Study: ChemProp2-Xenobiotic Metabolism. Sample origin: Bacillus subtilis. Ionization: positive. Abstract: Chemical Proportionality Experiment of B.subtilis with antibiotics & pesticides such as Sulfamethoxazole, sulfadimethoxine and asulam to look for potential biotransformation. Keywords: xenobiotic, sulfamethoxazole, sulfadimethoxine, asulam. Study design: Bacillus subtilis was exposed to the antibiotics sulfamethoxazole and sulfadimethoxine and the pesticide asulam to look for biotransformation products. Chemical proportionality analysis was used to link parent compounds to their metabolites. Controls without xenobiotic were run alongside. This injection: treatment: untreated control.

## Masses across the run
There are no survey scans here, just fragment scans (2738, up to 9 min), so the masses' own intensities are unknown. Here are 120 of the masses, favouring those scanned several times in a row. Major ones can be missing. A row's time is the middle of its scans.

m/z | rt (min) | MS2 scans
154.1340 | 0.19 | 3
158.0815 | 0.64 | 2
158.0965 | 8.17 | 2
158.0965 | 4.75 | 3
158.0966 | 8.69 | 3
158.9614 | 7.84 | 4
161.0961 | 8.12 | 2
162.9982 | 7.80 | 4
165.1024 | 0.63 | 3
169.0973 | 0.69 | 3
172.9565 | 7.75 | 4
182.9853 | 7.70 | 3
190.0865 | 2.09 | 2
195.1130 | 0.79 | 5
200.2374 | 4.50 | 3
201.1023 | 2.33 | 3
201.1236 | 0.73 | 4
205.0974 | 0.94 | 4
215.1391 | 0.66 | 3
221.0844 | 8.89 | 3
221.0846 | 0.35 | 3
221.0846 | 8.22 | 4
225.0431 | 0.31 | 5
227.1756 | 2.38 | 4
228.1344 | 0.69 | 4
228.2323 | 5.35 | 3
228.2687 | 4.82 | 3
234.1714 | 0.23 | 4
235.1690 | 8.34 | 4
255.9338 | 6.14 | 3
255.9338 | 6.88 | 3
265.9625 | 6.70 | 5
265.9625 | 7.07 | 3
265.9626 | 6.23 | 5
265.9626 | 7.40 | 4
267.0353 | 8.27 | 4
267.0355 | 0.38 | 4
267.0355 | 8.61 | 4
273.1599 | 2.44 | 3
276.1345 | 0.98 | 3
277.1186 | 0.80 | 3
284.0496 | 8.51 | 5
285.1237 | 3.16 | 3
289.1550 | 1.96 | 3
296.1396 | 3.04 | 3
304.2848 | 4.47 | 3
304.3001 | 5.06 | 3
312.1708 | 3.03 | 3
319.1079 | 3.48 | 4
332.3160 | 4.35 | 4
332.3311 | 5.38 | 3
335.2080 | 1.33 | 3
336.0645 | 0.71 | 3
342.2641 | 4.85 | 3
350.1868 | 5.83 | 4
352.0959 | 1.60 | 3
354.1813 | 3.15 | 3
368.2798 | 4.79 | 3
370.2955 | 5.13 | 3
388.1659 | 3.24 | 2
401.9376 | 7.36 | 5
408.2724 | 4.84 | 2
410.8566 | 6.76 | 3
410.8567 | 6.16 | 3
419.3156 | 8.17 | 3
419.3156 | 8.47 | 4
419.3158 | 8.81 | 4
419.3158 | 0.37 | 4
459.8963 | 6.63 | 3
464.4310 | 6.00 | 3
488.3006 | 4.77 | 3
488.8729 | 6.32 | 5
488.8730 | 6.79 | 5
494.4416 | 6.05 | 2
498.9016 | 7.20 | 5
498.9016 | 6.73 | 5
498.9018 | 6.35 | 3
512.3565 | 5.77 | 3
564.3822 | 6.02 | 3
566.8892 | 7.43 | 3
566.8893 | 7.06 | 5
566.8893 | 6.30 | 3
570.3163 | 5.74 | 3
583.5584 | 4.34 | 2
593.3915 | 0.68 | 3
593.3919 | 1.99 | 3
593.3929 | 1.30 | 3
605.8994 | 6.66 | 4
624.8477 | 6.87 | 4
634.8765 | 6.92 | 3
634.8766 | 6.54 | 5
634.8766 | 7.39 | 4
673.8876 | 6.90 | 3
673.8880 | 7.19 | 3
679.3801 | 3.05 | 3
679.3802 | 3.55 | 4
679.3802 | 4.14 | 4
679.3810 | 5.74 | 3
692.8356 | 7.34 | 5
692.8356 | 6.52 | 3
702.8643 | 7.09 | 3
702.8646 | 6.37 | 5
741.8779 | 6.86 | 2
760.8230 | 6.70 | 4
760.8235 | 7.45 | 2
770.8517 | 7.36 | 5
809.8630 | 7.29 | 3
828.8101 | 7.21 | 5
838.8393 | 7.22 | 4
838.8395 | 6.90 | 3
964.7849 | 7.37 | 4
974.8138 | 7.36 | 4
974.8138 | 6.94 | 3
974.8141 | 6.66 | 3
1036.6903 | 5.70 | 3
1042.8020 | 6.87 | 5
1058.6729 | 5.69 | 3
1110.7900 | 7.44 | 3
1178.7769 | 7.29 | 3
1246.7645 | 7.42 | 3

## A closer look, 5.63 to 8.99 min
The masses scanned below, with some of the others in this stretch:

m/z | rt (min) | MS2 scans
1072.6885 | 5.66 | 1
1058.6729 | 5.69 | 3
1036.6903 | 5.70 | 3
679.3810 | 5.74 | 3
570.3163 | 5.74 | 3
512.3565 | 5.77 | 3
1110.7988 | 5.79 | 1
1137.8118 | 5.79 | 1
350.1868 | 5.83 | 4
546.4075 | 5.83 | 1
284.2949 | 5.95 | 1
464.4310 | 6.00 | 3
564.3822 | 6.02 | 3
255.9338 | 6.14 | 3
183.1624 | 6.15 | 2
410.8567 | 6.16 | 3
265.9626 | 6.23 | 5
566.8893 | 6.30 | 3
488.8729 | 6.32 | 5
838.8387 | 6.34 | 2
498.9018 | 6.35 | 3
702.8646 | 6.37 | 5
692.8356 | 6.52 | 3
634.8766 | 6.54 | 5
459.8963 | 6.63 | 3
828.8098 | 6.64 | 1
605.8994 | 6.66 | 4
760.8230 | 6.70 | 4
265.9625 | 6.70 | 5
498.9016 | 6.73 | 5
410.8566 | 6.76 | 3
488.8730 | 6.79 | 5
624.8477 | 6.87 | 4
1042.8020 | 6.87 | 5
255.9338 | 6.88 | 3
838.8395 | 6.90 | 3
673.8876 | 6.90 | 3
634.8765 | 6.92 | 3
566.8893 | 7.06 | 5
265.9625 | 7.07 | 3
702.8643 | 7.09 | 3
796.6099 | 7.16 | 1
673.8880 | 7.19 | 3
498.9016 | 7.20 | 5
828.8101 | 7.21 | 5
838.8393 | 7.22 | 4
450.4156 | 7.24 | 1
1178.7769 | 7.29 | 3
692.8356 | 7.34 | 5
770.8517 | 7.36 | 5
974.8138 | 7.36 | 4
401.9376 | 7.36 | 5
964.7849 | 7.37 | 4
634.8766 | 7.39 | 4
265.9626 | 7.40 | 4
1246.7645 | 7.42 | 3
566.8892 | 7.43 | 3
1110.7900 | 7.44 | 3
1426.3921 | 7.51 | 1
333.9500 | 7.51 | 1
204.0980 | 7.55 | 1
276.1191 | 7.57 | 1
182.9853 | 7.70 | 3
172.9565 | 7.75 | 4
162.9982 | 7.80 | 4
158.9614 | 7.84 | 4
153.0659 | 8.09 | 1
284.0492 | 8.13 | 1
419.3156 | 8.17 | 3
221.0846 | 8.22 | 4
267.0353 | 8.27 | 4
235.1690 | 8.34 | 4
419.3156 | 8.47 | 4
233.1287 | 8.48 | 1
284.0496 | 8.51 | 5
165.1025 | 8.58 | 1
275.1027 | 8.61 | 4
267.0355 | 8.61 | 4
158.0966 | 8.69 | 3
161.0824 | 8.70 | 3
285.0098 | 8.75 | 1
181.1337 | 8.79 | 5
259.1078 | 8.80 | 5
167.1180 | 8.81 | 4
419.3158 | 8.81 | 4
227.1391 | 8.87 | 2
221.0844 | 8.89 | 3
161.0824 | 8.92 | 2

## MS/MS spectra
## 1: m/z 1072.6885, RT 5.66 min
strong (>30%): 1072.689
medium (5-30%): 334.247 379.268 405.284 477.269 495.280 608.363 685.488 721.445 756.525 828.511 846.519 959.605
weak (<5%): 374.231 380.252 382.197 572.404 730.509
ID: Tentatively CC(C)CCCCCCCCCCC1CC(O)=NC(CCC(=O)O)C(O)=NC(CC(C)C)C(O)=NC(CC(C)C)C(O)=NC(CC(C)C)C(O)=NC(CC(=O)O)C(O)=NC(CC(C)C)C(O)=NC(C(C)C)C(=O)O1 or a related isomer (C54H95N7O13, [M+Na]+). Class: Peptidomimetics.

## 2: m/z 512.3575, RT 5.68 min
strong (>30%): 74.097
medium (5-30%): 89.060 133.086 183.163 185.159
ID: By mass alone: 133.086 C6H13O3+, 89.060 C4H9O2+, 74.097 C4H12N+. Possible markers: 89.060 (polyethylene glycol unit). Candidate ion formulas, none certain: C28H50NO7+ 0.28. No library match.

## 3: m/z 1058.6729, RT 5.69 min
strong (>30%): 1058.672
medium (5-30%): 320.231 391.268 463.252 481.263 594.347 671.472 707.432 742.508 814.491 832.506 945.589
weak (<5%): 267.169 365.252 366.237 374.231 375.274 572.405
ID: Likely formula C53H93N7O13 ([M+Na]+, ion C53H93N7NaO13+). Class: Peptidomimetics.

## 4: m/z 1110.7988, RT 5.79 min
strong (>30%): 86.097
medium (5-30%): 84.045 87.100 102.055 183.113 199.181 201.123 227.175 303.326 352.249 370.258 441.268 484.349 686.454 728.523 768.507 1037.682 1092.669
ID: By mass alone: 102.055 C4H8NO2+, 86.097 C5H12N+, 84.045 C4H6NO+. Possible markers: 86.097 (leucine or isoleucine immonium). No formula scored well. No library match.

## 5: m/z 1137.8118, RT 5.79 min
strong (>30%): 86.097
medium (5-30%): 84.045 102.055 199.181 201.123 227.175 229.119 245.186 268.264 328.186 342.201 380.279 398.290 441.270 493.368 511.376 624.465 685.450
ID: Likely formula C59H105N7O13 ([M+NH4]+, ion C59H109N8O13+).

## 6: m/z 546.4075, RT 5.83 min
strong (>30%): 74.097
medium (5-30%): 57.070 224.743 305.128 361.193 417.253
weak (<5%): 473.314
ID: By mass alone: 74.097 C4H12N+, 57.070 C4H9+. Candidate ion formulas, none certain: C33H57NO3P+ 0.18. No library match.

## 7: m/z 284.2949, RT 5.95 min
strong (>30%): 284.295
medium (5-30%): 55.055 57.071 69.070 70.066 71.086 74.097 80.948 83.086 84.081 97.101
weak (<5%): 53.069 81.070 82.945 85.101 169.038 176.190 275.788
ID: Likely formula C18H37NO ([M+H]+, ion C18H38NO+).
Candidates for C18H37NO [M+H]+, with the chance of each:
N-octadecylidenehydroxylamine, CCCCCCCCCCCCCCCCCC=NO (18%)
none of these (82%)

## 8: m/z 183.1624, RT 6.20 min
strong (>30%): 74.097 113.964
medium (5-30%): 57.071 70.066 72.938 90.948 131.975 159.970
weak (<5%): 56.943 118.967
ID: By mass alone: 74.097 C4H12N+, 70.066 C4H8N+. No formula scored well. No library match.

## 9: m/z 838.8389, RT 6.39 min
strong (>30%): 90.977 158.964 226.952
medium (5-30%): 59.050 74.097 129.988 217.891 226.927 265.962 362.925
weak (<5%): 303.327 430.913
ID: By mass alone: 74.097 C4H12N+, 59.050 C3H7O+. No formula scored well. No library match.

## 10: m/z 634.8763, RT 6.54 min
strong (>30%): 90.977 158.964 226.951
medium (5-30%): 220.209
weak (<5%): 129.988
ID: Reads as salt cluster ion.

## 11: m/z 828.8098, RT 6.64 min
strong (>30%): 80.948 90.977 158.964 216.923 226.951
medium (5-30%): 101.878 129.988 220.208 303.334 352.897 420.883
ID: Likely salt cluster ion: C11H11O22ClNa13+.

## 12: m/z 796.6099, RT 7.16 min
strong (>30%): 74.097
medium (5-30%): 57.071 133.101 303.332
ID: By mass alone: 133.101 C10H13+, 74.097 C4H12N+. No formula scored well. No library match.

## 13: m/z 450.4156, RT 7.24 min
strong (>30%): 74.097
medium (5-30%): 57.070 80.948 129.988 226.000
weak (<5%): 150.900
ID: By mass alone: 74.097 C4H12N+, 57.070 C4H9+. No formula scored well. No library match.

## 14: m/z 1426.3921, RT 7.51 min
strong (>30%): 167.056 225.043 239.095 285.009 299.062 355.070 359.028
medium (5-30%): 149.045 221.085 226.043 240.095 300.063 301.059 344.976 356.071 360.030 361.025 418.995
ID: Reads as siloxane background ion.

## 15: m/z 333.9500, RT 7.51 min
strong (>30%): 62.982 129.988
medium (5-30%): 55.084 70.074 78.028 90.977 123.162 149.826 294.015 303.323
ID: Reads as inorganic or metal-containing ion.

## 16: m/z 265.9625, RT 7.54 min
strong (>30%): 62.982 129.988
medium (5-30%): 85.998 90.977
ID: Reads as inorganic or metal-containing ion.

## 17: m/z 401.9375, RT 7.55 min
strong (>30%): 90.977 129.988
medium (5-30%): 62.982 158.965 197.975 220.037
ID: Reads as inorganic or metal-containing ion.

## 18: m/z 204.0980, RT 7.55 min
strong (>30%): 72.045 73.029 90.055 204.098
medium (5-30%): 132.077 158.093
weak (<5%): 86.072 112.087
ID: Tentative composition C7H14N3O4+.

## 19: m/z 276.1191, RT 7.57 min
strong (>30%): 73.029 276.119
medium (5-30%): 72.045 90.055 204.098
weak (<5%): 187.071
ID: The ion is C10H18N3O6+.

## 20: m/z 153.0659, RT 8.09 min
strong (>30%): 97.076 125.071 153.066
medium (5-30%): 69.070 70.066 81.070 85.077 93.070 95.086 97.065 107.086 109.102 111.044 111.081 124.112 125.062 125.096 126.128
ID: The ion is C7H9N2O2+.

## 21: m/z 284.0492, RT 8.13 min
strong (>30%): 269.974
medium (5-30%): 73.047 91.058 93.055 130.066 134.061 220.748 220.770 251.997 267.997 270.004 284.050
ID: By mass alone: 130.066 C9H8N+, 93.055 C3H9O3+. Possible markers: 130.066 (indole methylene). No formula scored well. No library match.

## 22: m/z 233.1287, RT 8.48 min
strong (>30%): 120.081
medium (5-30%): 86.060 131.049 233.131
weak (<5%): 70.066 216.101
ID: Likely formula C13H16N2O2 ([M+H]+, ion C13H17N2O2+). Class: Carboxylic acids and derivatives.
Candidates for C13H16N2O2 [M+H]+, with the chance of each:
NC(Cc1ccccc1)C(=O)N1CCCC1=O (in silico) (9%)
3-benzyl-1,6-dimethylpiperazine-2,5-dione, CC1C(=O)NC(Cc2ccccc2)C(=O)N1C (4%)
none of these (87%)

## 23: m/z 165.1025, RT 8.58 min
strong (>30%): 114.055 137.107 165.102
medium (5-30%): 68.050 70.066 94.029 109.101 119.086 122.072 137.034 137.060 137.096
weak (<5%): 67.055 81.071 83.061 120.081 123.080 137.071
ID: The ion is C9H13N2O+.
Candidates for C9H14N2O2 [M+H-H2O]+, with the chance of each:
1-(3-cyanopropyl)pyrrolidine-2-carboxylic acid, N#CCCCN1CCCC1C(=O)O (21%)
none of these (79%)

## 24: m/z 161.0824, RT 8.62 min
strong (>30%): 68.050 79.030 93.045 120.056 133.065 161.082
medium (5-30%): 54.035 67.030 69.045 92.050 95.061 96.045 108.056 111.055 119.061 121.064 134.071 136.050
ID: The ion is C8H9N4+.

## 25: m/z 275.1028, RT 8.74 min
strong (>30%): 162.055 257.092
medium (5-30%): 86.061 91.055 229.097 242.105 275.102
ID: Likely formula C14H14N2O4 ([M+H]+, ion C14H15N2O4+).
Candidates for C14H14N2O4 [M+H]+, with the chance of each:
4-[(4-oxo-1H-quinoline-2-carbonyl)amino]butanoic acid, O=C(O)CCCNC(=O)c1cc(=O)c2ccccc2[nH]1 (13%)
O=C1NC(=Cc2ccc(O)cc2)C(=O)N2CC(O)CC12 (in silico) (4%)
none of these (83%)

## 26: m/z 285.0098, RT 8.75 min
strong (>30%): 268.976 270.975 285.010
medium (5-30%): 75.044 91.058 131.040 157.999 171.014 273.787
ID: Reads as inorganic or metal-containing ion.

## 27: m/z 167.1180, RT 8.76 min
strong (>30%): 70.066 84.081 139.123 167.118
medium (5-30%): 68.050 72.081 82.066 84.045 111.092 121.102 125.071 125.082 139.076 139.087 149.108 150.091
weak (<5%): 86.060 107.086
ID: The ion is C9H15N2O+.

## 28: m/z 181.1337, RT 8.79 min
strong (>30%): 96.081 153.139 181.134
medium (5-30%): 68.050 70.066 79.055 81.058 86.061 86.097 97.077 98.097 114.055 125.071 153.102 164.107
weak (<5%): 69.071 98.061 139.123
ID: The ion is C10H17N2O+. Class: Carboxylic acids and derivatives.

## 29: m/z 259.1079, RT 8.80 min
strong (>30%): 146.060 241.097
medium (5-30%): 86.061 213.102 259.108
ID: The ion is C14H15N2O3+.
Candidates for C14H14N2O3 [M+H]+, with the chance of each:
O=C1C(=Cc2ccccc2)NC(=O)C2(O)CCCN12 (15%)
O=C1CCCN1C(=O)Cc1c[nH]c2ccc(O)cc12 (in silico) (5%)
none of these (80%)

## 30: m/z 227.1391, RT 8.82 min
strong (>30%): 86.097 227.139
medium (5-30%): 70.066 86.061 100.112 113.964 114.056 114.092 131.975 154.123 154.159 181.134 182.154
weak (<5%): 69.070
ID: Likely formula C11H18N2O3 ([M+H]+, ion C11H19N2O3+). Class: Carboxylic acids and derivatives.
Candidates for C11H18N2O3 [M+H]+, with the chance of each:
CC(C)CC1NC(=O)C2C(O)CCN2C1=O (6%)
CC(C)CC1N=C(O)C2CCC(O)N2C1=O (4%)
none of these (90%)

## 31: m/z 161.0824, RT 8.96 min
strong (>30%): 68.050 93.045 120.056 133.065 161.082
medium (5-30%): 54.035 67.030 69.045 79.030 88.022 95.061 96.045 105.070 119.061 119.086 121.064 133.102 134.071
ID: The ion is C8H9N4+.

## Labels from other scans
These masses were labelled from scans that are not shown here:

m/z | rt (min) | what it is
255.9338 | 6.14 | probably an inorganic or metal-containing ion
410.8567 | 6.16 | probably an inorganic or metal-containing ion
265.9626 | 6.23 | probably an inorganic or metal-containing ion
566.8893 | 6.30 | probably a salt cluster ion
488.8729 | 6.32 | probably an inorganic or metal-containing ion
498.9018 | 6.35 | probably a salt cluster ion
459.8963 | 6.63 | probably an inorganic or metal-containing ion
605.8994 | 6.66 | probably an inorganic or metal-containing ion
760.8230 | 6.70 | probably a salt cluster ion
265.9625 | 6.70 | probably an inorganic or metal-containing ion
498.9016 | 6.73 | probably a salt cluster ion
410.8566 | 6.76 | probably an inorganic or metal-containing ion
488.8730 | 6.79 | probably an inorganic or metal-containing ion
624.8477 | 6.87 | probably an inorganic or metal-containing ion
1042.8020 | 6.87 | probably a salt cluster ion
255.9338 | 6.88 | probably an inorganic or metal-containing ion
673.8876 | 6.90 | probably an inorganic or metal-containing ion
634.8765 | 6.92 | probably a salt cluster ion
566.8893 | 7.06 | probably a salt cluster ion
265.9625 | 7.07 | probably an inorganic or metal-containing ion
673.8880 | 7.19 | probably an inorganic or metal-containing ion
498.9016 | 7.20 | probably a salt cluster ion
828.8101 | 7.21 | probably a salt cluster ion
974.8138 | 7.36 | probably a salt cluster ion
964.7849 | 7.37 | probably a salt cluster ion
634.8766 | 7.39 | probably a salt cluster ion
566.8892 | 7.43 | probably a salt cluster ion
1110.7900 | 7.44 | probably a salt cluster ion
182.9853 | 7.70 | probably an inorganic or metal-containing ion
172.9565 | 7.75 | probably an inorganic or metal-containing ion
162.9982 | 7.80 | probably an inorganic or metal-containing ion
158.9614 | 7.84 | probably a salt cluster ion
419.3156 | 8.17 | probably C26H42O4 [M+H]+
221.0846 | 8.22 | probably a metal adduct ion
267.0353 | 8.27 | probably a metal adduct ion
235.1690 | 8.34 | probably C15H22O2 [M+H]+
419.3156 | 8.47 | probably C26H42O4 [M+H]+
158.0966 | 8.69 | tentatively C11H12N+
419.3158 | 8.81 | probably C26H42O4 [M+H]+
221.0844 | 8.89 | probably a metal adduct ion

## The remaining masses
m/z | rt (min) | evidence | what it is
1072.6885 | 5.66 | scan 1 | tentatively CC(C)CCCCCCCCCCC1CC(O)=NC(CCC(=O)O)C(O)=NC(CC(C)C)C(O)=NC(CC(C)C)C(O)=NC(CC(C)C)C(O)=NC(CC(=O)O)C(O)=NC(CC(C)C)C(O)=NC(C(C)C)C(=O)O1 or an isomer, C54H95N7O13 [M+Na]+
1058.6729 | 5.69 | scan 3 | probably C53H93N7O13 [M+Na]+
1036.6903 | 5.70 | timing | probably [M+H]+ of the molecule that gives 1058.6729 (C53H93N7O13)
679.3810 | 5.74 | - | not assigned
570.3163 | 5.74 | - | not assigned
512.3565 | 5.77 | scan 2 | not assigned
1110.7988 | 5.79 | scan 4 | not assigned
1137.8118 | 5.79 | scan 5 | probably C59H105N7O13 [M+NH4]+
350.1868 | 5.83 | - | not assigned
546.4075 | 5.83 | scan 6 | not assigned
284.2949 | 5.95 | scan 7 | probably C18H37NO [M+H]+
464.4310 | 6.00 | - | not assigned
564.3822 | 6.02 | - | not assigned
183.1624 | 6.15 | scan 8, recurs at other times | not assigned (perhaps background, or a peak's tail)
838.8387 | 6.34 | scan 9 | not assigned
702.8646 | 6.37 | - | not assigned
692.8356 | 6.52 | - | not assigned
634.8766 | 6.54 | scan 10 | probably a salt cluster ion
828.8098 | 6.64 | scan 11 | probably a salt cluster ion
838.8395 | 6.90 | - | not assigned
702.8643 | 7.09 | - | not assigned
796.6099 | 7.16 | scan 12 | not assigned
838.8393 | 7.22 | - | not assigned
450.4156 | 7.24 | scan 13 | not assigned
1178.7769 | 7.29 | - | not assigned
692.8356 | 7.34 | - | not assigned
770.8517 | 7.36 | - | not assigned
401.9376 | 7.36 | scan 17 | probably an inorganic or metal-containing ion
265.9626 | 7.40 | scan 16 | probably an inorganic or metal-containing ion
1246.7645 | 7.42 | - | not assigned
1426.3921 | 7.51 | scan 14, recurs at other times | probably a siloxane background ion (perhaps background, or a peak's tail)
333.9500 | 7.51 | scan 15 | probably an inorganic or metal-containing ion
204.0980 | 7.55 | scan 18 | tentatively C7H14N3O4+
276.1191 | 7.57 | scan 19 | C10H18N3O6+
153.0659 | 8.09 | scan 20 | C7H9N2O2+
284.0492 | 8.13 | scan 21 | not assigned
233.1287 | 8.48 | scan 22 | probably C13H16N2O2 [M+H]+
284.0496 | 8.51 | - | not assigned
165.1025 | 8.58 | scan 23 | C9H13N2O+
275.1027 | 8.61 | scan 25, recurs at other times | probably C14H14N2O4 [M+H]+ (perhaps background, or a peak's tail)
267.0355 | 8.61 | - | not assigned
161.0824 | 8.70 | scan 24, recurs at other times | C8H9N4+ (perhaps background, or a peak's tail)
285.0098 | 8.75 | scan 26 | probably an inorganic or metal-containing ion
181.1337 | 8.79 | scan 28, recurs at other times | C10H17N2O+ (perhaps background, or a peak's tail)
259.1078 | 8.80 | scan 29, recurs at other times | C14H15N2O3+ (perhaps background, or a peak's tail)
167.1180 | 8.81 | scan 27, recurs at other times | C9H15N2O+ (perhaps background, or a peak's tail)
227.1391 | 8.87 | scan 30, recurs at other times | probably C11H18N2O3 [M+H]+ (perhaps background, or a peak's tail)
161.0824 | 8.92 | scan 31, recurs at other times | C8H9N4+ (perhaps background, or a peak's tail)

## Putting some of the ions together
- At 5.69 min, 2 masses probably come from one molecule, C53H93N7O13: 1058.6729 [M+Na]+ and 1036.6903 [M+H]+.